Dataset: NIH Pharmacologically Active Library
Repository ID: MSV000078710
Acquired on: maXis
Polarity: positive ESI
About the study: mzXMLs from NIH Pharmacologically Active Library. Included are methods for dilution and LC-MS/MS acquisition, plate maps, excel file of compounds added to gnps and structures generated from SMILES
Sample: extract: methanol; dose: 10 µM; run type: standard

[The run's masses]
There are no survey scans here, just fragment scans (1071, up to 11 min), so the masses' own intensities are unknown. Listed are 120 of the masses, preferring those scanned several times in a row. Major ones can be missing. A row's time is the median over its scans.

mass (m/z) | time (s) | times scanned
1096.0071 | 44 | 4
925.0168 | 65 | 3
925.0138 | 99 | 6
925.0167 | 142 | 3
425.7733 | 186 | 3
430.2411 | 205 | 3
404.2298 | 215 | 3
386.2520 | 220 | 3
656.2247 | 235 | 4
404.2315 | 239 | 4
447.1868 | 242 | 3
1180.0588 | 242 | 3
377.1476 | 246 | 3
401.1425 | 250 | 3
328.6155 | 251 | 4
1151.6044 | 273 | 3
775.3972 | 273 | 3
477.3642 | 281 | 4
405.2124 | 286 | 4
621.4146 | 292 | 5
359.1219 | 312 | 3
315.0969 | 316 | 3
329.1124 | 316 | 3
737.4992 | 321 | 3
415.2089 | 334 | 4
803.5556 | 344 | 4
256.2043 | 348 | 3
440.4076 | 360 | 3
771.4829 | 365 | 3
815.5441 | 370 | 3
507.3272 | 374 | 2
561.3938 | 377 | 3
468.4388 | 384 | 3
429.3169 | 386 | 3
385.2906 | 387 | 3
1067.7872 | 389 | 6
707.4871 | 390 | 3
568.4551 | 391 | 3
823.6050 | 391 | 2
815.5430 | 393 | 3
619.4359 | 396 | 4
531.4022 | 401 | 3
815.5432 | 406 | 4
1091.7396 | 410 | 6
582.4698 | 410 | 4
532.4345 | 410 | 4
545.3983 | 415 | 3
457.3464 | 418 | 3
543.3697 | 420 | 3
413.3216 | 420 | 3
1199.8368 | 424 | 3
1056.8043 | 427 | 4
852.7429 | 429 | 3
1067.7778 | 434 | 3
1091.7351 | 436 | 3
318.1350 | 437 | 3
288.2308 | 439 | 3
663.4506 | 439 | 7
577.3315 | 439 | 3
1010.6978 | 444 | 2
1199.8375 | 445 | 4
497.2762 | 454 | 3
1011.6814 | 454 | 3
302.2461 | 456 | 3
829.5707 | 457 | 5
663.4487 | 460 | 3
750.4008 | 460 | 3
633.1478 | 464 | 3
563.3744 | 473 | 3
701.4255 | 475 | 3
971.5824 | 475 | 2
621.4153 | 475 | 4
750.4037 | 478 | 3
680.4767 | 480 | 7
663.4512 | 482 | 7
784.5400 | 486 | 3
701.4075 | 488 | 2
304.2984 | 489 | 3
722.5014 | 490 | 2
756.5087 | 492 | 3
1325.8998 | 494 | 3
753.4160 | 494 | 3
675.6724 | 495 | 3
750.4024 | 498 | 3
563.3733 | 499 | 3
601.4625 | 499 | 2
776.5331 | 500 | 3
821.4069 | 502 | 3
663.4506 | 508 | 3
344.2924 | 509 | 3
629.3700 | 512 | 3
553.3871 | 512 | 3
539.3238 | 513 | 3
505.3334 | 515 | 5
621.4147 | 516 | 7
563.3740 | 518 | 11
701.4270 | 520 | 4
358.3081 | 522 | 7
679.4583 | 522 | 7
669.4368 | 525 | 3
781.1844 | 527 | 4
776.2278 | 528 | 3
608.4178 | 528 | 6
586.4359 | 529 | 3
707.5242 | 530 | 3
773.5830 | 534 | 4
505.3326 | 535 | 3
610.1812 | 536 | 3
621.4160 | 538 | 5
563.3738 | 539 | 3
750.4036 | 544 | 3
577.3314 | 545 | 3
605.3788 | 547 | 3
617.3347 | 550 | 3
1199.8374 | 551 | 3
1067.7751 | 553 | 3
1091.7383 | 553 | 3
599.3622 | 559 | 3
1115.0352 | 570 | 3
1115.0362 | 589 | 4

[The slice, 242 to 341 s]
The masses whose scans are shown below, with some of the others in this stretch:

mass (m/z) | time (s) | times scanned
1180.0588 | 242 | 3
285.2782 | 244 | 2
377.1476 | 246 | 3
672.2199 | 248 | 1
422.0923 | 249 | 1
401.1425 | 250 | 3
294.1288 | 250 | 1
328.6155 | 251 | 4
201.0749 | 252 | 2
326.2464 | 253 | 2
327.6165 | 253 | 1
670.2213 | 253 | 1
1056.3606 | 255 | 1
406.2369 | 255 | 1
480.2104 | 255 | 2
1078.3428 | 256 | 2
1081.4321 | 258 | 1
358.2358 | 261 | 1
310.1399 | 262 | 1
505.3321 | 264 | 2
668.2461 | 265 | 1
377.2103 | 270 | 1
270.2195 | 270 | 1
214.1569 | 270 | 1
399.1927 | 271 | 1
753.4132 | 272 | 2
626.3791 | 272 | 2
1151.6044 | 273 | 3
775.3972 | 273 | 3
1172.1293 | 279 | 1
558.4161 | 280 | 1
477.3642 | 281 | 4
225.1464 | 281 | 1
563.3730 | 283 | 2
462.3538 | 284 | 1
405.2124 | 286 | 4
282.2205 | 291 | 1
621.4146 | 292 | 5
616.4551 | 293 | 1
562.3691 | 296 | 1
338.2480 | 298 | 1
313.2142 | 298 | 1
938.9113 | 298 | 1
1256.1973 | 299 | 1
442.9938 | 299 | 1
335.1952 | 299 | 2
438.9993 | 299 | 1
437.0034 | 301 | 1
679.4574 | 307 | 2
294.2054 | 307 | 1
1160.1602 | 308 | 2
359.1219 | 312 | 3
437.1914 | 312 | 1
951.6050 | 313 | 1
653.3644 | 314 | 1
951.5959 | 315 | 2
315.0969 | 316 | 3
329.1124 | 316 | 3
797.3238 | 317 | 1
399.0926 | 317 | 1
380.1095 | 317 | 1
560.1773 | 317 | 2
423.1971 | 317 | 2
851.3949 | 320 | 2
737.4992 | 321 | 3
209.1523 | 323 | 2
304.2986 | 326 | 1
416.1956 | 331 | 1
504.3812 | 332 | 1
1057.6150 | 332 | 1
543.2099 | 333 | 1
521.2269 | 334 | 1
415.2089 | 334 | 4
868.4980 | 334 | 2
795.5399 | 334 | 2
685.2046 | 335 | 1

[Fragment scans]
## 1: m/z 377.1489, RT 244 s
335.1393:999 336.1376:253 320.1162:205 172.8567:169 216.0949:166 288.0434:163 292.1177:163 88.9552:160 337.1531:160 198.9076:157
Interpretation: Likely CCc1cc2c(=O)c(-c3nc4ccccc4n3C)c(C)oc2cc1OC(C)=O (C22H20N2O4, [M+H]+). This scan alone may not settle the call. Estimated probability 0.70.
Peak formulas, by exact mass:
m/z 335.1393 C20H19N2O3+ (C2H2O lost)
Ranked candidates for C22H20N2O4 [M+H]+:
CCc1cc2c(=O)c(-c3nc4ccccc4n3C)c(C)oc2cc1OC(C)=O: 0.70
something else: 0.30

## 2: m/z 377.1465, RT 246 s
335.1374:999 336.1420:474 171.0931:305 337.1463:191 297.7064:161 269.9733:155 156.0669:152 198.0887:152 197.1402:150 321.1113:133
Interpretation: Likely CCc1cc2c(=O)c(-c3nc4ccccc4n3C)c(C)oc2cc1OC(C)=O (C22H20N2O4, [M+H]+). Estimated probability 0.83.
Peak formulas, by exact mass:
m/z 335.1374 C20H19N2O3+ (C2H2O lost)
m/z 321.1113 C20H17O4+ (C2H4N2 lost)
m/z 171.0931 C11H11N2+
m/z 156.0669 C7H10NO3+
Ranked candidates for C22H20N2O4 [M+H]+:
CCc1cc2c(=O)c(-c3nc4ccccc4n3C)c(C)oc2cc1OC(C)=O: 0.83
something else: 0.17

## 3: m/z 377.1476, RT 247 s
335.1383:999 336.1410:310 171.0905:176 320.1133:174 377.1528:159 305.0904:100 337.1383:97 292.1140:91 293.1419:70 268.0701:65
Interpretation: Likely CCc1cc2c(=O)c(-c3nc4ccccc4n3C)c(C)oc2cc1OC(C)=O (C22H20N2O4, [M+H]+). Estimated probability 0.86.
Peak formulas, by exact mass:
m/z 377.1528 precursor
m/z 335.1383 C20H19N2O3+ (C2H2O lost)
m/z 305.0904 C18H13N2O3+ (C4H8O lost)
m/z 171.0905 C11H11N2+
Ranked candidates for C22H20N2O4 [M+H]+:
CCc1cc2c(=O)c(-c3nc4ccccc4n3C)c(C)oc2cc1OC(C)=O: 0.86
something else: 0.14

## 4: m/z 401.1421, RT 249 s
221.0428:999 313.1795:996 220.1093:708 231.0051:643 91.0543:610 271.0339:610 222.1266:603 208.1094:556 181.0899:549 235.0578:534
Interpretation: Tentatively Zuclopenthixol, OCCN1CCN(CCC=C2c3ccccc3Sc3ccc(Cl)cc32)CC1 (C22H25ClN2OS, [M+H]+). Estimated probability 0.58.
Peak formulas, by exact mass:
m/z 271.0339 C16H12ClS+ (C6H14N2O lost)
m/z 235.0578 C16H11S+ (C6H15ClN2O lost)
m/z 222.1266 C16H16N+ (C6H10ClNOS lost)
m/z 221.0428 C15H9S+ (C7H17ClN2O lost)
m/z 220.1093 C16H14N+ (C6H12ClNOS lost)
m/z 208.1094 C15H14N+ (C7H12ClNOS lost)
m/z 91.0543 C7H7+
Ranked candidates for C22H25ClN2OS [M+H]+:
Zuclopenthixol, OCCN1CCN(CCC=C2c3ccccc3Sc3ccc(Cl)cc32)CC1: 0.58
something else: 0.42

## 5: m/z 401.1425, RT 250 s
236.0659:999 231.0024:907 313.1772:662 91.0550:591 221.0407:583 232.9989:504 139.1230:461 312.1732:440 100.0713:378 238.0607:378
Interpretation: Tentatively Zuclopenthixol, OCCN1CCN(CCC=C2c3ccccc3Sc3ccc(Cl)cc32)CC1 (C22H25ClN2OS, [M+H]+). Estimated probability 0.58.
Peak formulas, by exact mass:
m/z 231.0024 C13H8ClS+ (C9H18N2O lost)
m/z 221.0407 C15H9S+ (C7H17ClN2O lost)
m/z 139.1230 C8H15N2+
m/z 91.0550 C7H7+
Ranked candidates for C22H25ClN2OS [M+H]+:
Zuclopenthixol, OCCN1CCN(CCC=C2c3ccccc3Sc3ccc(Cl)cc32)CC1: 0.58
something else: 0.42

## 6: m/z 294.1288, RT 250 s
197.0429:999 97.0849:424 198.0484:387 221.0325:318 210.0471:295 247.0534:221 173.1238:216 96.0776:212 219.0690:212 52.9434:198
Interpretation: Best ion formula, uncertain: C19H20NS+. Some main peaks are unassigned, so the spectrum may be mixed.

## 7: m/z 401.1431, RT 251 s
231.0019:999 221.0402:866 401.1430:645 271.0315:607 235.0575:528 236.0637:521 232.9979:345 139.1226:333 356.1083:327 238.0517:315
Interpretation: Best structure, with high confidence: Zuclopenthixol, OCCN1CCN(CCC=C2c3ccccc3Sc3ccc(Cl)cc32)CC1 (C22H25ClN2OS, [M+H]+). Estimated probability 0.91.
Peak formulas, by exact mass:
m/z 401.1430 precursor
m/z 271.0315 C16H12ClS+ (piece *CCC=C1c2ccccc2Sc2ccc(Cl)cc21)
m/z 235.0575 C16H11S+ (C6H15ClN2O lost)
m/z 231.0019 C13H8ClS+ (C9H18N2O lost)
m/z 221.0402 C15H9S+ (C7H17ClN2O lost)
m/z 139.1226 C8H15N2+
Ranked candidates for C22H25ClN2OS [M+H]+:
Zuclopenthixol, OCCN1CCN(CCC=C2c3ccccc3Sc3ccc(Cl)cc32)CC1: 0.91
something else: 0.09

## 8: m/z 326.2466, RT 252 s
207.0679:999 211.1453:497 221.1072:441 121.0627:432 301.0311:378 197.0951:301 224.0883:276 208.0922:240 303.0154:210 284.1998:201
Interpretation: Best ion formula, uncertain: C22H32NO+. Some main peaks are unassigned, so the spectrum may be mixed.

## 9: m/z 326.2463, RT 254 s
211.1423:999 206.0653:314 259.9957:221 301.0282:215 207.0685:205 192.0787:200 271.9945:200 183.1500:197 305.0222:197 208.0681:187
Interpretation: Best ion formula, uncertain: C22H32NO+. This scan alone may not settle the call. Some main peaks are unassigned, so the spectrum may be mixed.

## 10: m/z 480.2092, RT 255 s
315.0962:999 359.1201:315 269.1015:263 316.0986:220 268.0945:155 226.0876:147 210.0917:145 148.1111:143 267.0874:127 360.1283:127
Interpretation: Best structure, with high confidence: Nicardipine, COC(=O)C1=C(C)NC(C)=C(C(=O)OCCN(C)Cc2ccccc2)C1c1cccc([N+](=O)[O-])c1 (C26H29N3O6, [M+H]+). Estimated probability 0.94.
Peak formulas, by exact mass:
m/z 359.1201 C18H19N2O6+ (C8H11N lost)
m/z 315.0962 C16H15N2O5+ (C10H15NO lost)
m/z 269.1015 C13H17O6+
m/z 267.0874 C13H15O6+
m/z 226.0876 C14H12NO2+
m/z 210.0917 C14H12NO+
m/z 148.1111 C10H14N+ (piece *CCN(C)Cc1ccccc1)
Ranked candidates for C26H29N3O6 [M+H]+:
Nicardipine, COC(=O)C1=C(C)NC(C)=C(C(=O)OCCN(C)Cc2ccccc2)C1c1cccc([N+](=O)[O-])c1: 0.94
something else: 0.06

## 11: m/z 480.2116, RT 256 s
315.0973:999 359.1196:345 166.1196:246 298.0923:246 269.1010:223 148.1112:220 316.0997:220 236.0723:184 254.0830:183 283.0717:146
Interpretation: Best structure, with high confidence: Nicardipine, COC(=O)C1=C(C)NC(C)=C(C(=O)OCCN(C)Cc2ccccc2)C1c1cccc([N+](=O)[O-])c1 (C26H29N3O6, [M+H]+). Estimated probability 0.99.
Peak formulas, by exact mass:
m/z 359.1196 C18H19N2O6+ (C8H11N lost)
m/z 283.0717 C15H11N2O4+ (C11H19NO2 lost)
m/z 269.1010 C13H17O6+
m/z 236.0723 C15H10NO2+
m/z 166.1196 C5H16N3O3+
m/z 148.1112 C10H14N+ (piece *CCN(C)Cc1ccccc1)
Ranked candidates for C26H29N3O6 [M+H]+:
Nicardipine, COC(=O)C1=C(C)NC(C)=C(C(=O)OCCN(C)Cc2ccccc2)C1c1cccc([N+](=O)[O-])c1: 0.99
something else: 0.01

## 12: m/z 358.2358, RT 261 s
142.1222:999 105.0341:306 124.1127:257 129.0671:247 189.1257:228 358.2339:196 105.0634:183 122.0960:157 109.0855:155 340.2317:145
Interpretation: Tentatively oxybutynin, CCN(CC)CC#CCOC(=O)C(O)(c1ccccc1)C1CCCCC1 (C22H31NO3, [M+H]+). Estimated probability 0.58.
Peak formulas, by exact mass:
m/z 358.2339 precursor
m/z 189.1257 C13H17O+ (C9H15NO2 lost)
m/z 142.1222 C8H16NO+
m/z 124.1127 C8H14N+
m/z 122.0960 C8H12N+
m/z 105.0341 C7H5O+
Ranked candidates:
oxybutynin, CCN(CC)CC#CCOC(=O)C(O)(c1ccccc1)C1CCCCC1 as [M+H]+: 0.58
CN1C2CCC(OC(=O)C(O)(c3ccccc3)C3CCCCC3)C1CC2 as [M+H]+: 0.13
C[N+]12CCC(CC1)C(OC(=O)C(O)(c1ccccc1)C1CCCCC1)C2 as [M]+: 0.07
something else: 0.22

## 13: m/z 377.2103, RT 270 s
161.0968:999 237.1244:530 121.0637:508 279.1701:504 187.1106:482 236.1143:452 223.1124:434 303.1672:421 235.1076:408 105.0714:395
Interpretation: Ion C22H30FO4+, likely [M+H]+ of C22H29FO4; structure open.

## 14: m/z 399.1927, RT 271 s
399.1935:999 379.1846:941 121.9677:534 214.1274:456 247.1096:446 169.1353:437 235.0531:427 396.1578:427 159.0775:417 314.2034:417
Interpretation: Comes out with scan 13, and the two masses fit one molecule, C22H29FO4, as [M+H]+ there and [M+Na]+ here. That would make the ion C22H29FNaO4+.

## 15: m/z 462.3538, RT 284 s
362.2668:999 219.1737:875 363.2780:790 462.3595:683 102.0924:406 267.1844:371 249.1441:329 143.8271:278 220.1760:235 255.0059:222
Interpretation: Best ion formula, uncertain: C28H48NO4+. This scan alone may not settle the call. Some main peaks are unassigned, so the spectrum may be mixed.

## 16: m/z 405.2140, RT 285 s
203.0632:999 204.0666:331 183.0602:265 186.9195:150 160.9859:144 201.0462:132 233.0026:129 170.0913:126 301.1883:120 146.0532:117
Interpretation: Ion formula C26H27F2N2+; adduct and structure open. Some main peaks are unassigned, so the spectrum may be mixed.

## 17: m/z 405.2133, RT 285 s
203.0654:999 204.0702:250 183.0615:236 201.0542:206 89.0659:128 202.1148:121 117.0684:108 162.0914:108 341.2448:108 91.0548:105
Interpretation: Tentatively flunarizine, Fc1ccc(C(c2ccc(F)cc2)N2CCN(CC=Cc3ccccc3)CC2)cc1 (C26H26F2N2, [M+H]+). Estimated probability 0.58. Likely class: Benzene and substituted derivatives.
Peak formulas, by exact mass:
m/z 203.0654 C13H9F2+
m/z 183.0615 C13H8F+
m/z 117.0684 C9H9+
m/z 91.0548 C7H7+
Ranked candidates:
flunarizine, Fc1ccc(C(c2ccc(F)cc2)N2CCN(CC=Cc3ccccc3)CC2)cc1 as [M+H]+: 0.58
1-benzyl-4-[2-[bis(4-fluorophenyl)methoxy]ethyl]piperazine, Fc1ccc(C(OCCN2CCN(Cc3ccccc3)CC2)c2ccc(F)cc2)cc1 as [M+H-H2O]+: 0.03
something else: 0.39

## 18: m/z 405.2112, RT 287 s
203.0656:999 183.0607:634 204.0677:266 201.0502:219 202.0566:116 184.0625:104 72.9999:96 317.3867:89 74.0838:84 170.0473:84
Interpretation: Likely flunarizine, Fc1ccc(C(c2ccc(F)cc2)N2CCN(CC=Cc3ccccc3)CC2)cc1 (C26H26F2N2, [M+H]+). Estimated probability 0.78.
Peak formulas, by exact mass:
m/z 203.0656 C13H9F2+ (piece *C(c1ccc(F)cc1)c1ccc(F)cc1)
m/z 201.0502 C13H7F2+
m/z 183.0607 C13H8F+
Ranked candidates for C26H26F2N2 [M+H]+:
flunarizine, Fc1ccc(C(c2ccc(F)cc2)N2CCN(CC=Cc3ccccc3)CC2)cc1: 0.78
something else: 0.22

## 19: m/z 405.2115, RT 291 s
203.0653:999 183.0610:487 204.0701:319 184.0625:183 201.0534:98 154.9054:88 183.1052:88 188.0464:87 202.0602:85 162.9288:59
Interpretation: Tentatively flunarizine, Fc1ccc(C(c2ccc(F)cc2)N2CCN(CC=Cc3ccccc3)CC2)cc1 (C26H26F2N2, [M+H]+). Estimated probability 0.64.
Peak formulas, by exact mass:
m/z 203.0653 C13H9F2+
m/z 183.0610 C13H8F+
Ranked candidates for C26H26F2N2 [M+H]+:
flunarizine, Fc1ccc(C(c2ccc(F)cc2)N2CCN(CC=Cc3ccccc3)CC2)cc1: 0.64
something else: 0.36

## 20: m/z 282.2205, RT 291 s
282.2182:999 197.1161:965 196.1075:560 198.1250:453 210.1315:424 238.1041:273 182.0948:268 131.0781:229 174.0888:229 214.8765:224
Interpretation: Best ion formula, uncertain: C20H28N+. This scan alone may not settle the call. Some main peaks are unassigned, so the spectrum may be mixed.

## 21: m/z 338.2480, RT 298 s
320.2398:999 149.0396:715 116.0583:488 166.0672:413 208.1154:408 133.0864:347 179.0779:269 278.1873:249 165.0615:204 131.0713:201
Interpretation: Tentatively suloctidil, CCCCCCCCNC(C)C(O)c1ccc(SC(C)C)cc1 (C20H35NOS, [M+H]+).

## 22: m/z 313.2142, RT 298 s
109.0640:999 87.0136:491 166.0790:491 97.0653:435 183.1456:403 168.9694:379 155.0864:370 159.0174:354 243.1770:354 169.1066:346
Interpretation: Best ion formula, uncertain: C21H29O2+. This scan alone may not settle the call. Some main peaks are unassigned, so the spectrum may be mixed.

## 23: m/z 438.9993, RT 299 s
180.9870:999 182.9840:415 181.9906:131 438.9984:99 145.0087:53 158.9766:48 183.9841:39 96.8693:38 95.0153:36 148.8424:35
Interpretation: Likely inorganic or metal-containing ion. Estimated probability 0.80.

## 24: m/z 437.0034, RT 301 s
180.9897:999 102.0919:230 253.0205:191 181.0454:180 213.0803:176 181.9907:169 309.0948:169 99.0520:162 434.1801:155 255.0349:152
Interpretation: Ion formula C20H16Cl3N2OS+; adduct and structure open. Some main peaks are unassigned, so the spectrum may be mixed.

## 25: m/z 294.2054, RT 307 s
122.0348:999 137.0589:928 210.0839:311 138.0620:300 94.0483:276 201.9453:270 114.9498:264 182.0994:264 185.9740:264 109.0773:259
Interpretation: Ion C17H28NO3+, likely [M+H]+ of C17H27NO3; structure open. Some main peaks are unassigned, so the spectrum may be mixed.

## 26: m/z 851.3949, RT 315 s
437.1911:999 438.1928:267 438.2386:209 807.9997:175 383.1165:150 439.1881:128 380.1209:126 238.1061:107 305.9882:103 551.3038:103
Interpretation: Best ion formula, uncertain: C48H60NaO12+. This scan alone may not settle the call. Estimated probability 0.77.

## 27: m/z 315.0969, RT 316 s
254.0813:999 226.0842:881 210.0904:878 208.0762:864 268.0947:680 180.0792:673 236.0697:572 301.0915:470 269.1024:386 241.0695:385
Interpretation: Best ion formula, uncertain: C16H15N2O5+. Estimated probability 0.70.
Peak formulas, by exact mass:
m/z 254.0813 C15H12NO3+ (CH3NO2 lost)
m/z 236.0697 C15H10NO2+ (CH5NO3 lost)
m/z 226.0842 C14H12NO2+ (C2H3NO3 lost)
m/z 210.0904 C14H12NO+ (C2H3NO4 lost)
m/z 208.0762 C14H10NO+ (C2H5NO4 lost)
m/z 180.0792 C13H10N+ (C3H5NO5 lost)
Ranked candidates:
COC(=O)C1=C(C)NC(C)=C(C(=O)O)C1c1cccc([N+](=O)[O-])c1 as [M+H-H2O]+: 0.16
COC(=O)c1cc(-c2cccc([N+](=O)[O-])c2)c(=O)n2c1CCC2 as [M+H]+: 0.08
COC(=O)c1c(C)nc(C)c(C=O)c1-c1cccc([N+](=O)[O-])c1 as [M+H]+ (in silico): 0.03
something else: 0.73

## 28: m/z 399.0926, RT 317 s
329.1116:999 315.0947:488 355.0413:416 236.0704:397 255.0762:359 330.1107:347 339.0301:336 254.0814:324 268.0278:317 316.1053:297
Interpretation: Tentatively Nitrendipine, CCOC(=O)C1=C(C)NC(C)=C(C(=O)OC)C1c1cccc([N+](=O)[O-])c1 (C18H20N2O6, [M+K]+). Estimated probability 0.58.
Peak formulas, by exact mass:
m/z 329.1116 C17H17N2O5+ (CH3KO lost)
m/z 254.0814 C15H12NO3+ (C3H8KNO3 lost)

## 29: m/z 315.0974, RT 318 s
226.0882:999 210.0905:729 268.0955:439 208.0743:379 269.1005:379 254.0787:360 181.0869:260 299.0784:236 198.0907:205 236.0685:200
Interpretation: Best ion formula, uncertain: C16H15N2O5+. Estimated probability 0.70.
Peak formulas, by exact mass:
m/z 254.0787 C15H12NO3+ (CH3NO2 lost)
m/z 236.0685 C15H10NO2+ (CH5NO3 lost)
m/z 226.0882 C14H12NO2+ (C2H3NO3 lost)
m/z 210.0905 C14H12NO+ (C2H3NO4 lost)
m/z 208.0743 C14H10NO+ (C2H5NO4 lost)
m/z 198.0907 C13H12NO+ (C3H3NO4 lost)
Ranked candidates:
COC(=O)C1=C(C)NC(C)=C(C(=O)O)C1c1cccc([N+](=O)[O-])c1 as [M+H-H2O]+: 0.16
COC(=O)c1cc(-c2cccc([N+](=O)[O-])c2)c(=O)n2c1CCC2 as [M+H]+: 0.08
COC(=O)c1c(C)nc(C)c(C=O)c1-c1cccc([N+](=O)[O-])c1 as [M+H]+ (in silico): 0.03
something else: 0.73

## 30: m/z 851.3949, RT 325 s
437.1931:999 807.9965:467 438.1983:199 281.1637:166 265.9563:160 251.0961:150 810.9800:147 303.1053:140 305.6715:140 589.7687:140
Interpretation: Best ion formula, uncertain: C48H60NaO12+. This scan alone may not settle the call. Some main peaks are unassigned, so the spectrum may be mixed.

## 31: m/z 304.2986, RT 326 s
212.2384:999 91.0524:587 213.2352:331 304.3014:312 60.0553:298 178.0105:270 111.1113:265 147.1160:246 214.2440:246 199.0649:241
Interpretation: [M]+ of C21H38N; a weak lead is Benzododecinium, CCCCCCCCCCCC[N+](C)(C)Cc1ccccc1 or something close to it. Some main peaks are unassigned, so the spectrum may be mixed.

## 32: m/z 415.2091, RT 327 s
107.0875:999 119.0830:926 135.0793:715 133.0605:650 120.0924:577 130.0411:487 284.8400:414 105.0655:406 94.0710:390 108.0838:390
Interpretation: Best ion formula, uncertain: C24H31O6+. Some main peaks are unassigned, so the spectrum may be mixed.

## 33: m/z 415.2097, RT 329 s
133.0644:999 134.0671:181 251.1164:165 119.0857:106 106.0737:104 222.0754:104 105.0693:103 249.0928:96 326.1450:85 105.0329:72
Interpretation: Ion C22H32NaO6+, likely [M+Na]+ of C22H32O6; structure open. This scan alone may not settle the call. Estimated probability 0.76.
Peak formulas, by exact mass:
m/z 133.0644 C9H9O+
m/z 119.0857 C9H11+
m/z 105.0693 C8H9+
m/z 105.0329 C7H5O+
Ranked candidates for C22H32O6 [M+Na]+:
CC(=O)OCC(=CC(=O)O)CCC1C(C=O)=CC(O)C2C(C)(C)CCCC12C: 0.24
something else: 0.76

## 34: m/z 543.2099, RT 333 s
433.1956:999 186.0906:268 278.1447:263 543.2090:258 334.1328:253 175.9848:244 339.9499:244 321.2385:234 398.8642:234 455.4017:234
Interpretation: Best ion formula, uncertain: C28H37ClNaO7+. This scan alone may not settle the call.

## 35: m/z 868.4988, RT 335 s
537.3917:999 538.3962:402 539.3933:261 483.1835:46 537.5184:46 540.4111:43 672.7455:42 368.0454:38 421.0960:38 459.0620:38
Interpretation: Best ion formula, uncertain: C45H74NO15+. This scan alone may not settle the call. Estimated probability 0.76.
Peak formulas, by exact mass:
m/z 540.4111 C27H58NO9+
m/z 539.3933 C31H55O7+
m/z 537.5184 C35H69O3+
m/z 483.1835 C23H31O11+

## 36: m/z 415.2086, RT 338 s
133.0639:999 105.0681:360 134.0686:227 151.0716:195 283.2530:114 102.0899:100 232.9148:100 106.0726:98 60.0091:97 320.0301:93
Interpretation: Best ion formula, uncertain: C24H31O6+. This scan alone may not settle the call. Estimated probability 0.75.
Peak formulas, by exact mass:
m/z 133.0639 C9H9O+
m/z 105.0681 C8H9+

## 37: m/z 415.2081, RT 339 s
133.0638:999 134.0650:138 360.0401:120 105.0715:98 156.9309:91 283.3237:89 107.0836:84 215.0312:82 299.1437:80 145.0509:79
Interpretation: Best ion formula, uncertain: C24H31O6+. This scan alone may not settle the call. Estimated probability 0.78.
Peak formulas, by exact mass:
m/z 299.1437 C22H19O+
m/z 215.0312 C12H7O4+
m/z 145.0509 C6H9O4+
m/z 133.0638 C9H9O+
m/z 107.0836 C8H11+
m/z 105.0715 C8H9+

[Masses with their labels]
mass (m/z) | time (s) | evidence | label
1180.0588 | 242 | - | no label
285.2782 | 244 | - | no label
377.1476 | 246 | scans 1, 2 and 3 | likely CCc1cc2c(=O)c(-c3nc4ccccc4n3C)c(C)oc2cc1OC(C)=O, C22H20N2O4 [M+H]+
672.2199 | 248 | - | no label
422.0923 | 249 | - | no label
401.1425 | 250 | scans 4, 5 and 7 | Zuclopenthixol, C22H25ClN2OS [M+H]+
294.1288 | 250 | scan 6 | tentatively C19H20NS+ (the spectrum may be mixed)
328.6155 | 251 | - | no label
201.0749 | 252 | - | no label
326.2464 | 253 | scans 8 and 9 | tentatively C22H32NO+ (the spectrum may be mixed)
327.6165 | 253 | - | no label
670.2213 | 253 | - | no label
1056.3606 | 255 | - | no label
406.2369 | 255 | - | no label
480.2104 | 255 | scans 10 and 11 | Nicardipine, C26H29N3O6 [M+H]+
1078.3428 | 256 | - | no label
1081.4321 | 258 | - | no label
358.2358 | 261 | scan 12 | tentatively oxybutynin, C22H31NO3 [M+H]+
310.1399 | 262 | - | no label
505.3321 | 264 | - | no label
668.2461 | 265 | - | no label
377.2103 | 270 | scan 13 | probably C22H29FO4 [M+H]+
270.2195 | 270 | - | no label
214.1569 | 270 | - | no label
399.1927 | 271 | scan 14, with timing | probably [M+Na]+ of the molecule that gives 377.2103 (C22H29FO4)
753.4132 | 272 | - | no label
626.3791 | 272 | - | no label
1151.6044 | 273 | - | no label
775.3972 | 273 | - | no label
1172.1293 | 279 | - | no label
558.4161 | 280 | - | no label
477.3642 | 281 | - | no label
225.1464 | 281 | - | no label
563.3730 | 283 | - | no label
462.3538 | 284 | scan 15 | tentatively C28H48NO4+ (the spectrum may be mixed)
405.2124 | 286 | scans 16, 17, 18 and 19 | likely flunarizine, C26H26F2N2 [M+H]+
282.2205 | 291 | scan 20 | tentatively C20H28N+ (the spectrum may be mixed)
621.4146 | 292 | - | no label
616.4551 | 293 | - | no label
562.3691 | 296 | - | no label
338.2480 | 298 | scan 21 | tentatively suloctidil, C20H35NOS [M+H]+
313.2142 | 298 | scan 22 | tentatively C21H29O2+ (the spectrum may be mixed)
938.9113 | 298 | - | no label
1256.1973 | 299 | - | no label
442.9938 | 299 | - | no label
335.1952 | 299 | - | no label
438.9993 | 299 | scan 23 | probably an inorganic or metal-containing ion
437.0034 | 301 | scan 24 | probably C20H16Cl3N2OS+ (the spectrum may be mixed)
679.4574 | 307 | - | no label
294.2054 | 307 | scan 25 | probably C17H27NO3 [M+H]+ (the spectrum may be mixed)
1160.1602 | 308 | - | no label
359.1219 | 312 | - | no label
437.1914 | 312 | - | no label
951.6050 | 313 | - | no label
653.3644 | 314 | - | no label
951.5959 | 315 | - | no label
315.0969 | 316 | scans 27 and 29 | tentatively C16H15N2O5+
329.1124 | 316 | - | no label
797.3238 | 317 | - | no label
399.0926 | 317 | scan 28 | tentatively Nitrendipine, C18H20N2O6 [M+K]+
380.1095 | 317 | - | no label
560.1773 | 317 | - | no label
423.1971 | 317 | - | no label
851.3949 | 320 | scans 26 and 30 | tentatively C48H60NaO12+
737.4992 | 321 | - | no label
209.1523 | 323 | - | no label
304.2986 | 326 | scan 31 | tentatively Benzododecinium or an isomer, C21H38N [M]+ (the spectrum may be mixed), usually a lab contaminant
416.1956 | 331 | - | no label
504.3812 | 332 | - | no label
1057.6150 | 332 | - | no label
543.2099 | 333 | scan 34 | tentatively C28H37ClNaO7+
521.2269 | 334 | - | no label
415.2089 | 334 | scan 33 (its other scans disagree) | probably C22H32O6 [M+Na]+
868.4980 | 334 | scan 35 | tentatively C45H74NO15+
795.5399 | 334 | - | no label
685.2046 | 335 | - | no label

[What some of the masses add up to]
- At 270 s, 2 masses probably come from one molecule, C22H29FO4: 377.2103 [M+H]+ and 399.1927 [M+Na]+.